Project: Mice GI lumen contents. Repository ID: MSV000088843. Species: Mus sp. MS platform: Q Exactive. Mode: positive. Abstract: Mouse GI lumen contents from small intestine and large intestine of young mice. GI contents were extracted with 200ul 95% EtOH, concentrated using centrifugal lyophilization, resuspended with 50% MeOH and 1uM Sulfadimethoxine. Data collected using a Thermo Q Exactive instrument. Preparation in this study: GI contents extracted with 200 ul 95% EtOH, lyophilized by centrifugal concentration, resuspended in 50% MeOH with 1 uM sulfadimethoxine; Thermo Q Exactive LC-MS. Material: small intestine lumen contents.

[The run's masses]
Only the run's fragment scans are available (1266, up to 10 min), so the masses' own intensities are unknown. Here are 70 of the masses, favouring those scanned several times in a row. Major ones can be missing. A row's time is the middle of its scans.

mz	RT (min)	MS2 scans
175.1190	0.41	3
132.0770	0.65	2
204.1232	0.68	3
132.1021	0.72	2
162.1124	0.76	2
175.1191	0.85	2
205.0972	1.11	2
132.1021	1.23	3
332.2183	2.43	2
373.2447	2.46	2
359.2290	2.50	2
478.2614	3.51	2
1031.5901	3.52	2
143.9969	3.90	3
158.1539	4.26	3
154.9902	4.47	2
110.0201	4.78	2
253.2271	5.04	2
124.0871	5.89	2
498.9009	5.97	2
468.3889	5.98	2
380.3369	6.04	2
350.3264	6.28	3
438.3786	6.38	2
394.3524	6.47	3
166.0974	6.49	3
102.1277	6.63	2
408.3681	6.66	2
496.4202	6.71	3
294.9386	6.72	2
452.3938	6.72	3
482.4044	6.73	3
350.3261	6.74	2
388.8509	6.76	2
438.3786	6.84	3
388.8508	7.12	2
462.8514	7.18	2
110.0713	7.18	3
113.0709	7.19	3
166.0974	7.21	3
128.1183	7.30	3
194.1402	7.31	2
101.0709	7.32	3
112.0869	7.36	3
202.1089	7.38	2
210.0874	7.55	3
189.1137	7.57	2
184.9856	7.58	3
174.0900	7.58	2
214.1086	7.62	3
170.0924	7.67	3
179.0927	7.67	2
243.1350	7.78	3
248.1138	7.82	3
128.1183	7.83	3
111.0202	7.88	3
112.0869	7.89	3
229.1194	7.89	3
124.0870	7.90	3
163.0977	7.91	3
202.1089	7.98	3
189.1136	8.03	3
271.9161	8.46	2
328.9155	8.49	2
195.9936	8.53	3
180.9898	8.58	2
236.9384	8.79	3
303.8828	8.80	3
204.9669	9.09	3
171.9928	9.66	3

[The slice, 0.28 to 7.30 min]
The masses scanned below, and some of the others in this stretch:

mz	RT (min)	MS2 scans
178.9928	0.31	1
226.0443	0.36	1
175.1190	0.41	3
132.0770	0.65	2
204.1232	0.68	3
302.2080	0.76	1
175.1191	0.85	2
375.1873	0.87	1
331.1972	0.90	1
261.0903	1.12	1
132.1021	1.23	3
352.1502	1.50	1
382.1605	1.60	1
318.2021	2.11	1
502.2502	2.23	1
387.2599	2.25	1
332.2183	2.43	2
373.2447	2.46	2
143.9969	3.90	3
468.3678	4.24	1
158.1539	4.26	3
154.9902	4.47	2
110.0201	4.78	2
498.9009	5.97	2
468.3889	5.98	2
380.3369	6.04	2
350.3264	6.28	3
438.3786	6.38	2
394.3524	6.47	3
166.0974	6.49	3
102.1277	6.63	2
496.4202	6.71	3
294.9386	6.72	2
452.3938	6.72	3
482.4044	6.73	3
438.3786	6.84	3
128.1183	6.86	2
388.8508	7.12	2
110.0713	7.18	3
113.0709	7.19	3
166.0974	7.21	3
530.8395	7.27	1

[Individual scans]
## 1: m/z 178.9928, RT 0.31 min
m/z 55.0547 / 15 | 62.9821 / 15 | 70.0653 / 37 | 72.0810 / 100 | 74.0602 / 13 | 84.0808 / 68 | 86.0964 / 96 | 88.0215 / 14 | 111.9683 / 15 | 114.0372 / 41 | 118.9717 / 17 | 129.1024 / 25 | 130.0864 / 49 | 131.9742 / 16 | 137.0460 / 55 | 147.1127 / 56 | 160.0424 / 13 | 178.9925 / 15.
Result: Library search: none. No confident formula. Precursor loses C2H4O2 to 118.9717.

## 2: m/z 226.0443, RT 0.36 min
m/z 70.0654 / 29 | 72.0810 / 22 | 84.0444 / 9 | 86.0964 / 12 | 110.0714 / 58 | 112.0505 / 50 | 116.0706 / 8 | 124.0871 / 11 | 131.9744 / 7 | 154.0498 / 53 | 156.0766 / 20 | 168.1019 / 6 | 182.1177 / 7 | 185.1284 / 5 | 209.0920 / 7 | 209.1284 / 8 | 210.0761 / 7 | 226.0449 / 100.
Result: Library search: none. No confident formula. By mass alone: 154.0498 C7H8NO3+, 112.0505 C4H6N3O+, 84.0444 C4H6NO+.

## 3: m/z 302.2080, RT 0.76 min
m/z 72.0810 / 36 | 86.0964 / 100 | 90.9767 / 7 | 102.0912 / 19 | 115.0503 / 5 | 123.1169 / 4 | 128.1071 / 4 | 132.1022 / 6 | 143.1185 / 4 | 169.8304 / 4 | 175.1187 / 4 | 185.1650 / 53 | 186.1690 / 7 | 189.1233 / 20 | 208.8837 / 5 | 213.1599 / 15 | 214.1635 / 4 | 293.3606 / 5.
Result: Tentative composition C14H28N3O4+. Estimated probability 0.63.
Structure candidates for C14H27N3O4 [M+H]+, most likely first: Leu-Val-Ala, CC(C)CC(N)C(=O)NC(C(=O)NC(C)C(=O)O)C(C)C 9%; Leu-Ala-Val, CC(C)CC(N)C(=O)NC(C)C(=O)NC(C(=O)O)C(C)C 8%; Ile-Val-Ala, CCC(C)C(N)C(=O)NC(C(=O)NC(C)C(=O)O)C(C)C 6%; Val-Leu-Ala, CC(C)CC(NC(=O)C(N)C(C)C)C(=O)NC(C)C(=O)O 6%; Val-Ile-Ala, CCC(C)C(NC(=O)C(N)C(C)C)C(=O)NC(C)C(=O)O 6%; other 65%
Peak formulas, by exact mass: 72.0810 = C4H10N+; 86.0964 = C5H12N+; 102.0912 = C5H12NO+; 115.0503 = C4H7N2O2+ loss of C10H21NO2; 123.1169 = C9H15+ loss of C5H13N3O4; 132.1022 = C6H14NO2+ loss of C8H14N2O2; 185.1650 = C10H21N2O+ loss of C4H7NO3; 189.1233 = C8H17N2O3+ loss of C6H11NO; 213.1599 = C11H21N2O2+ loss of C3H7NO2

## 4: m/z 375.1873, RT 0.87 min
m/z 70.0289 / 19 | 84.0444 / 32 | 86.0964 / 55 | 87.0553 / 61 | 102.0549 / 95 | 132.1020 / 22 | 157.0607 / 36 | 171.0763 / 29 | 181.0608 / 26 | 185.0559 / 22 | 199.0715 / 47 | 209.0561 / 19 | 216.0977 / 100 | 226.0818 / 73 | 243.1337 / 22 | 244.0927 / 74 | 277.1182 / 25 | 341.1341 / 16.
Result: [M+H]+ of C15H26N4O7; a weak lead is Asn-Glu-Ile, CCC(C)C(NC(=O)C(CCC(=O)O)NC(=O)C(N)CC(N)=O)C(=O)O or something close to it. Estimated probability 0.50.
Structure candidates for C15H26N4O7 [M+H]+, most likely first: Asn-Glu-Ile, CCC(C)C(NC(=O)C(CCC(=O)O)NC(=O)C(N)CC(N)=O)C(=O)O 7%; Asn-Glu-Leu, CC(C)CC(NC(=O)C(CCC(=O)O)NC(=O)C(N)CC(N)=O)C(=O)O 6%; other 87%
Peak formulas, by exact mass: 70.0289 = C3H4NO+; 84.0444 = C4H6NO+; 86.0964 = C5H12N+; 87.0553 = C3H7N2O+; 102.0549 = C4H8NO2+; 132.1020 = C6H14NO2+; 157.0607 = C6H9N2O3+; 171.0763 = C7H11N2O3+; 181.0608 = C8H9N2O3+ loss of C7H18N2O4; 185.0559 = C7H9N2O4+ loss of C8H18N2O3; 199.0715 = C8H11N2O4+ loss of C7H16N2O3; 216.0977 = C8H14N3O4+ loss of C7H13NO3; 226.0818 = C9H12N3O4+ loss of C6H15NO3; 243.1337 = C11H19N2O4+ loss of C4H8N2O3; 244.0927 = C9H14N3O5+ loss of C6H13NO2; 277.1182 = C14H17N2O4+

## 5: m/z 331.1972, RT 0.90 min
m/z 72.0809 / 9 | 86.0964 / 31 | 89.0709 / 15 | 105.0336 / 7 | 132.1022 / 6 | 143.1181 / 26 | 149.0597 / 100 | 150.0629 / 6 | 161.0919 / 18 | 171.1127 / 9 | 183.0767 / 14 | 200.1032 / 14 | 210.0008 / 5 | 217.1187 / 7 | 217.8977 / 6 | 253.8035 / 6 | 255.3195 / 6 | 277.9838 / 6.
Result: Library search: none. Candidate ion formulas, none certain: C14H27N4O5+, score 0.68. The first would be C14H26N4O5 as [M+H]+. Under C14H27N4O5+: assigned product ions: 217.1187 C9H17N2O4+, 200.1032 C8H14N3O3+, 183.0767 C8H11N2O3+, 171.1127 C8H15N2O2+, 161.0919 C6H13N2O3+, 149.0597 C9H9O2+, 143.1181 C7H15N2O+, 132.1022 C6H14NO2+, 105.0336 C7H5O+, 89.0709 C3H9N2O+, 86.0964 C5H12N+, 72.0809 C4H10N+.

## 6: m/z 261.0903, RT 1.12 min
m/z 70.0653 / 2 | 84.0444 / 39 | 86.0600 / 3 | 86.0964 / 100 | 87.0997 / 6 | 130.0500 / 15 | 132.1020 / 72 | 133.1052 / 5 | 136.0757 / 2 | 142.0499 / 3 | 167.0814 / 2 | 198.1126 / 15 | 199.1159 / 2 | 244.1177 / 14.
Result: Tentative composition C10H17N2O4S+. Estimated probability 0.82. Class: Carboxylic acids and derivatives.
Peak formulas, by exact mass: 84.0444 = C4H6NO+ loss of C6H11NO3S; 86.0964 = C5H12N+ loss of C5H5NO4S; 130.0500 = C5H8NO3+ loss of C5H9NOS; 132.1020 = C6H14NO2+ loss of C4H3NO2S; 198.1126 = C10H16NO3+ loss of HNOS

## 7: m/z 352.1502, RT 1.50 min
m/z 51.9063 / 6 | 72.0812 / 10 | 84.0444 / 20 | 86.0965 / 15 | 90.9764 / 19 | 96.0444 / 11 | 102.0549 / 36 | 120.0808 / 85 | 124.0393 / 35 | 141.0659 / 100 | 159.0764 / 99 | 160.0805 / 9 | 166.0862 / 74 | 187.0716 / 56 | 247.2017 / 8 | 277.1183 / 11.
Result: [M+H]+ of C16H21N3O6; a weak lead is Gly-Glu-Phe, NCC(=O)NC(CCC(=O)O)C(=O)NC(Cc1ccccc1)C(=O)O or something close to it. Estimated probability 0.68. Class: Carboxylic acids and derivatives.
Peak formulas, by exact mass: 72.0812 = C4H10N+; 84.0444 = C4H6NO+; 86.0965 = C5H12N+; 96.0444 = C5H6NO+; 102.0549 = C4H8NO2+; 120.0808 = C8H10N+; 124.0393 = C6H6NO2+; 141.0659 = C6H9N2O2+; 159.0764 = C6H11N2O3+ loss of C10H11NO3; 166.0862 = C9H12NO2+ loss of C7H10N2O4; 187.0716 = C7H11N2O4+ loss of C9H11NO2; 277.1183 = C14H17N2O4+ loss of C2H5NO2

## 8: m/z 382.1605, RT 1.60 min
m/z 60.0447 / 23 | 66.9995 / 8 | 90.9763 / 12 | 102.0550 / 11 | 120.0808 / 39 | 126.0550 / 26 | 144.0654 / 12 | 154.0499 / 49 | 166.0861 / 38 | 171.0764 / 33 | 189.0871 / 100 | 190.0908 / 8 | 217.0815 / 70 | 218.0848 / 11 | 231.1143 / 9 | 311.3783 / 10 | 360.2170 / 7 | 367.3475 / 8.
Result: [M+H]+ of C17H23N3O7; probably Ser-Glu-Phe, NC(CO)C(=O)NC(CCC(=O)O)C(=O)NC(Cc1ccccc1)C(=O)O or a near isomer. Estimated probability 0.73.
Peak formulas, by exact mass: 60.0447 = C2H6NO+; 102.0550 = C4H8NO2+; 120.0808 = C8H10N+; 126.0550 = C6H8NO2+; 144.0654 = C6H10NO3+; 154.0499 = C7H8NO3+; 166.0861 = C9H12NO2+; 171.0764 = C7H11N2O3+; 189.0871 = C7H13N2O4+ loss of C10H11NO3; 217.0815 = C8H13N2O5+ loss of C9H11NO2

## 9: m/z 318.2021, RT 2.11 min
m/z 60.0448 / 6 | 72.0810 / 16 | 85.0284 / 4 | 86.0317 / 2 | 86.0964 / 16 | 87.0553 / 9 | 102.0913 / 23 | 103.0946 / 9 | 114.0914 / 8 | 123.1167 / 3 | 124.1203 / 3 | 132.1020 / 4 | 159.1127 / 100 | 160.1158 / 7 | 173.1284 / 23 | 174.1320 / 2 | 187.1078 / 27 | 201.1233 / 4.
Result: C14H28N3O5+; most likely C14H27N3O5 as [M+H]+. No structure assigned. Estimated probability 0.95. Class: Carboxylic acids and derivatives.
Structure candidates for C14H27N3O5 [M+H]+, most likely first: Ser-Val-Leu, CC(C)CC(NC(=O)C(NC(=O)C(N)CO)C(C)C)C(=O)O 25%; Ser-Val-Ile, CCC(C)C(NC(=O)C(NC(=O)C(N)CO)C(C)C)C(=O)O 12%; other 63%
Peak formulas, by exact mass: 60.0448 = C2H6NO+; 72.0810 = C4H10N+; 85.0284 = C4H5O2+; 86.0964 = C5H12N+; 87.0553 = C3H7N2O+; 102.0913 = C5H12NO+; 114.0914 = C6H12NO+; 132.1020 = C6H14NO2+ loss of C8H14N2O3; 159.1127 = C7H15N2O2+ loss of C7H13NO3; 173.1284 = C8H17N2O2+ loss of C6H11NO3; 187.1078 = C8H15N2O3+ loss of C6H13NO2

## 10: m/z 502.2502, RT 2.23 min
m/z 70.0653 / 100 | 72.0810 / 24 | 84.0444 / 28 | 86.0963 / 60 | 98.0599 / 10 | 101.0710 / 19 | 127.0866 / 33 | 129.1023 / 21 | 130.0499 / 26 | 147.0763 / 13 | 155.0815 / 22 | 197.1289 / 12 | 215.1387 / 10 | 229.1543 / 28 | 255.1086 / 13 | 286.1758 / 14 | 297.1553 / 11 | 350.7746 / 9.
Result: C21H36N5O9+; most likely C21H35N5O9 as [M+H]+. No structure assigned. Estimated probability 0.86. Class: Polypeptides.
Peak formulas, by exact mass: 70.0653 = C4H8N+; 72.0810 = C4H10N+; 84.0444 = C4H6NO+; 86.0963 = C5H12N+; 98.0599 = C5H8NO+; 101.0710 = C4H9N2O+; 127.0866 = C6H11N2O+; 129.1023 = C6H13N2O+; 130.0499 = C5H8NO3+; 147.0763 = C5H11N2O3+; 155.0815 = C7H11N2O2+; 197.1289 = C10H17N2O2+; 215.1387 = C10H19N2O3+; 229.1543 = C11H21N2O3+; 255.1086 = C10H15N4O4+; 286.1758 = C13H24N3O4+

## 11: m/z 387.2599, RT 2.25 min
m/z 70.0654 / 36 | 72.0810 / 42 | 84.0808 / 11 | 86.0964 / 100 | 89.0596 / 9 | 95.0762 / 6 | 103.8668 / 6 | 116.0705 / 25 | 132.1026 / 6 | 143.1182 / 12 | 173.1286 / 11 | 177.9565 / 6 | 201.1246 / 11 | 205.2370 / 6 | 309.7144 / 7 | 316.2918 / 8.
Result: Tentative composition C18H35N4O5+. Estimated probability 0.65.
Peak formulas, by exact mass: 70.0654 = C4H8N+; 72.0810 = C4H10N+; 84.0808 = C5H10N+; 86.0964 = C5H12N+; 116.0705 = C5H10NO2+; 132.1026 = C6H14NO2+; 143.1182 = C7H15N2O+; 173.1286 = C8H17N2O2+

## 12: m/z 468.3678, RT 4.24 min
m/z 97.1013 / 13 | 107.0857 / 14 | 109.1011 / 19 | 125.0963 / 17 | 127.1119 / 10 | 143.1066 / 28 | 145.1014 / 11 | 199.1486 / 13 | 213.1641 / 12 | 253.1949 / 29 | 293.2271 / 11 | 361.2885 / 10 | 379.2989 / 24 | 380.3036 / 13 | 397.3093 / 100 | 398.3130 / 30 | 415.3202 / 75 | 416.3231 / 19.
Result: Likely trihydroxycholestanoic acid, CC(CCCC(C)C1CCC2C3C(O)CC4CC(O)CCC4(C)C3CC(O)C12C)C(=O)O (C27H46O5, [M+NH4]+). Estimated probability 0.73. Class: Steroids and steroid derivatives.
Structure candidates for C27H46O5 [M+NH4]+, most likely first: trihydroxycholestanoic acid, CC(CCCC(C)C1CCC2C3C(O)CC4CC(O)CCC4(C)C3CC(O)C12C)C(=O)O 73%; CC(CCCC(C)C1CC(O)C2C3C(O)CC4CC(O)CCC4(C)C3CCC12C)C(=O)O 3%; other 24%
Peak formulas, by exact mass: 97.1013 = C7H13+; 107.0857 = C8H11+; 109.1011 = C8H13+; 125.0963 = C8H13O+; 127.1119 = C8H15O+; 143.1066 = C8H15O2+ from *C(C)CCCC(C)C(=O)O; 145.1014 = C11H13+; 199.1486 = C15H19+; 213.1641 = C16H21+; 253.1949 = C19H25+; 379.2989 = C27H39O+; 397.3093 = C27H41O2+; 415.3202 = C27H43O3+ loss of 2 H2O + NH3

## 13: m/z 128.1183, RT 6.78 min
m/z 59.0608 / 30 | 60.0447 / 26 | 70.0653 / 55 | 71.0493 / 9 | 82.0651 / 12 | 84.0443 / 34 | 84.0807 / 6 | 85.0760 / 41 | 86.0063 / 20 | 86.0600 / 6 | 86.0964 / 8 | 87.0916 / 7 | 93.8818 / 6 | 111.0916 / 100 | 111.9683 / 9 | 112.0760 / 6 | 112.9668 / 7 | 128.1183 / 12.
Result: C6H14N3+; most likely C6H13N3 as [M+H]+. No structure assigned. Estimated probability 0.78.
Peak formulas, by exact mass: 59.0608 = C2H7N2+ loss of C4H7N; 70.0653 = C4H8N+ loss of C2H6N2; 82.0651 = C5H8N+ loss of CH6N2; 84.0807 = C5H10N+ loss of CH4N2; 85.0760 = C4H9N2+ loss of C2H5N; 86.0964 = C5H12N+ loss of CH2N2; 87.0916 = C4H11N2+ loss of C2H3N; 111.0916 = C6H11N2+ loss of NH3; 128.1183 = C6H14N3+ (precursor)

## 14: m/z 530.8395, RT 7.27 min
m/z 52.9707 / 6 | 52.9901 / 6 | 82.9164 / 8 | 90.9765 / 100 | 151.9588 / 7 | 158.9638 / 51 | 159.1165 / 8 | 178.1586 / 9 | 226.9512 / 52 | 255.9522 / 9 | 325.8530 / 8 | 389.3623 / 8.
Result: Probably not a sample metabolite as such: salt cluster ion, C5H9O12Cl2Na7K+. Estimated probability 0.85.

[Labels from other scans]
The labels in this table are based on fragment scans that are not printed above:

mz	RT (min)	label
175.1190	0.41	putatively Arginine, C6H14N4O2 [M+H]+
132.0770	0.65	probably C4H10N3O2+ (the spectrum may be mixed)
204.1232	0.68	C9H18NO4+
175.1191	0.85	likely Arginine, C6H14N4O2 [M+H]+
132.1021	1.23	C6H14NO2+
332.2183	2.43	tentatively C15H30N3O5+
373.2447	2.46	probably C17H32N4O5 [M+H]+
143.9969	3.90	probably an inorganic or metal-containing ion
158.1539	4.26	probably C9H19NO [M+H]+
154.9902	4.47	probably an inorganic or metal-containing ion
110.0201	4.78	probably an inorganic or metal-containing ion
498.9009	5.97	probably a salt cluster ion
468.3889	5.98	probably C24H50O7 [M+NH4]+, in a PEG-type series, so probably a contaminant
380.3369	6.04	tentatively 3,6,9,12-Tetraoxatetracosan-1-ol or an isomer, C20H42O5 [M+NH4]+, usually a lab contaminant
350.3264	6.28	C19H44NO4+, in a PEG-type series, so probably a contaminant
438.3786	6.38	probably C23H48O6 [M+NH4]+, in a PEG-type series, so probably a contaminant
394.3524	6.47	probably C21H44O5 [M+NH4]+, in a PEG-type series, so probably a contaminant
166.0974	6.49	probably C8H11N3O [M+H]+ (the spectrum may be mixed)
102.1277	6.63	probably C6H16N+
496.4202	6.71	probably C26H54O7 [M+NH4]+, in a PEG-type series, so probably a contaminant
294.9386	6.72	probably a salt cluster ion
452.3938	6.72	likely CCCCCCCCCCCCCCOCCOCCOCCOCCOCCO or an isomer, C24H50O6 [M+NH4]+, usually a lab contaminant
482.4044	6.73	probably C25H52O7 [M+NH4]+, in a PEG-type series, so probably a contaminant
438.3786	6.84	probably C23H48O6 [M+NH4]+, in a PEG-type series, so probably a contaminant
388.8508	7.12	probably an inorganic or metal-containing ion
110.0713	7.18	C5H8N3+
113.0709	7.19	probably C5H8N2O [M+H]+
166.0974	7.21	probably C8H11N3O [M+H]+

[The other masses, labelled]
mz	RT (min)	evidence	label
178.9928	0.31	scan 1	unknown
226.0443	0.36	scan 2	unknown
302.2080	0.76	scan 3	tentatively C14H28N3O4+
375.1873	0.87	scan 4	tentatively Asn-Glu-Ile or an isomer, C15H26N4O7 [M+H]+
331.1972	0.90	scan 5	unknown
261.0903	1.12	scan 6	tentatively C10H17N2O4S+
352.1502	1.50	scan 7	tentatively Gly-Glu-Phe or an isomer, C16H21N3O6 [M+H]+
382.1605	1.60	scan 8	likely Ser-Glu-Phe or an isomer, C17H23N3O7 [M+H]+
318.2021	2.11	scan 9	probably C14H27N3O5 [M+H]+
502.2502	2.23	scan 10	probably C21H35N5O9 [M+H]+
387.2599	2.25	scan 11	tentatively C18H35N4O5+
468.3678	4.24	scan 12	likely trihydroxycholestanoic acid, C27H46O5 [M+NH4]+
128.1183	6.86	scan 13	probably C6H13N3 [M+H]+
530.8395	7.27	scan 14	probably a salt cluster ion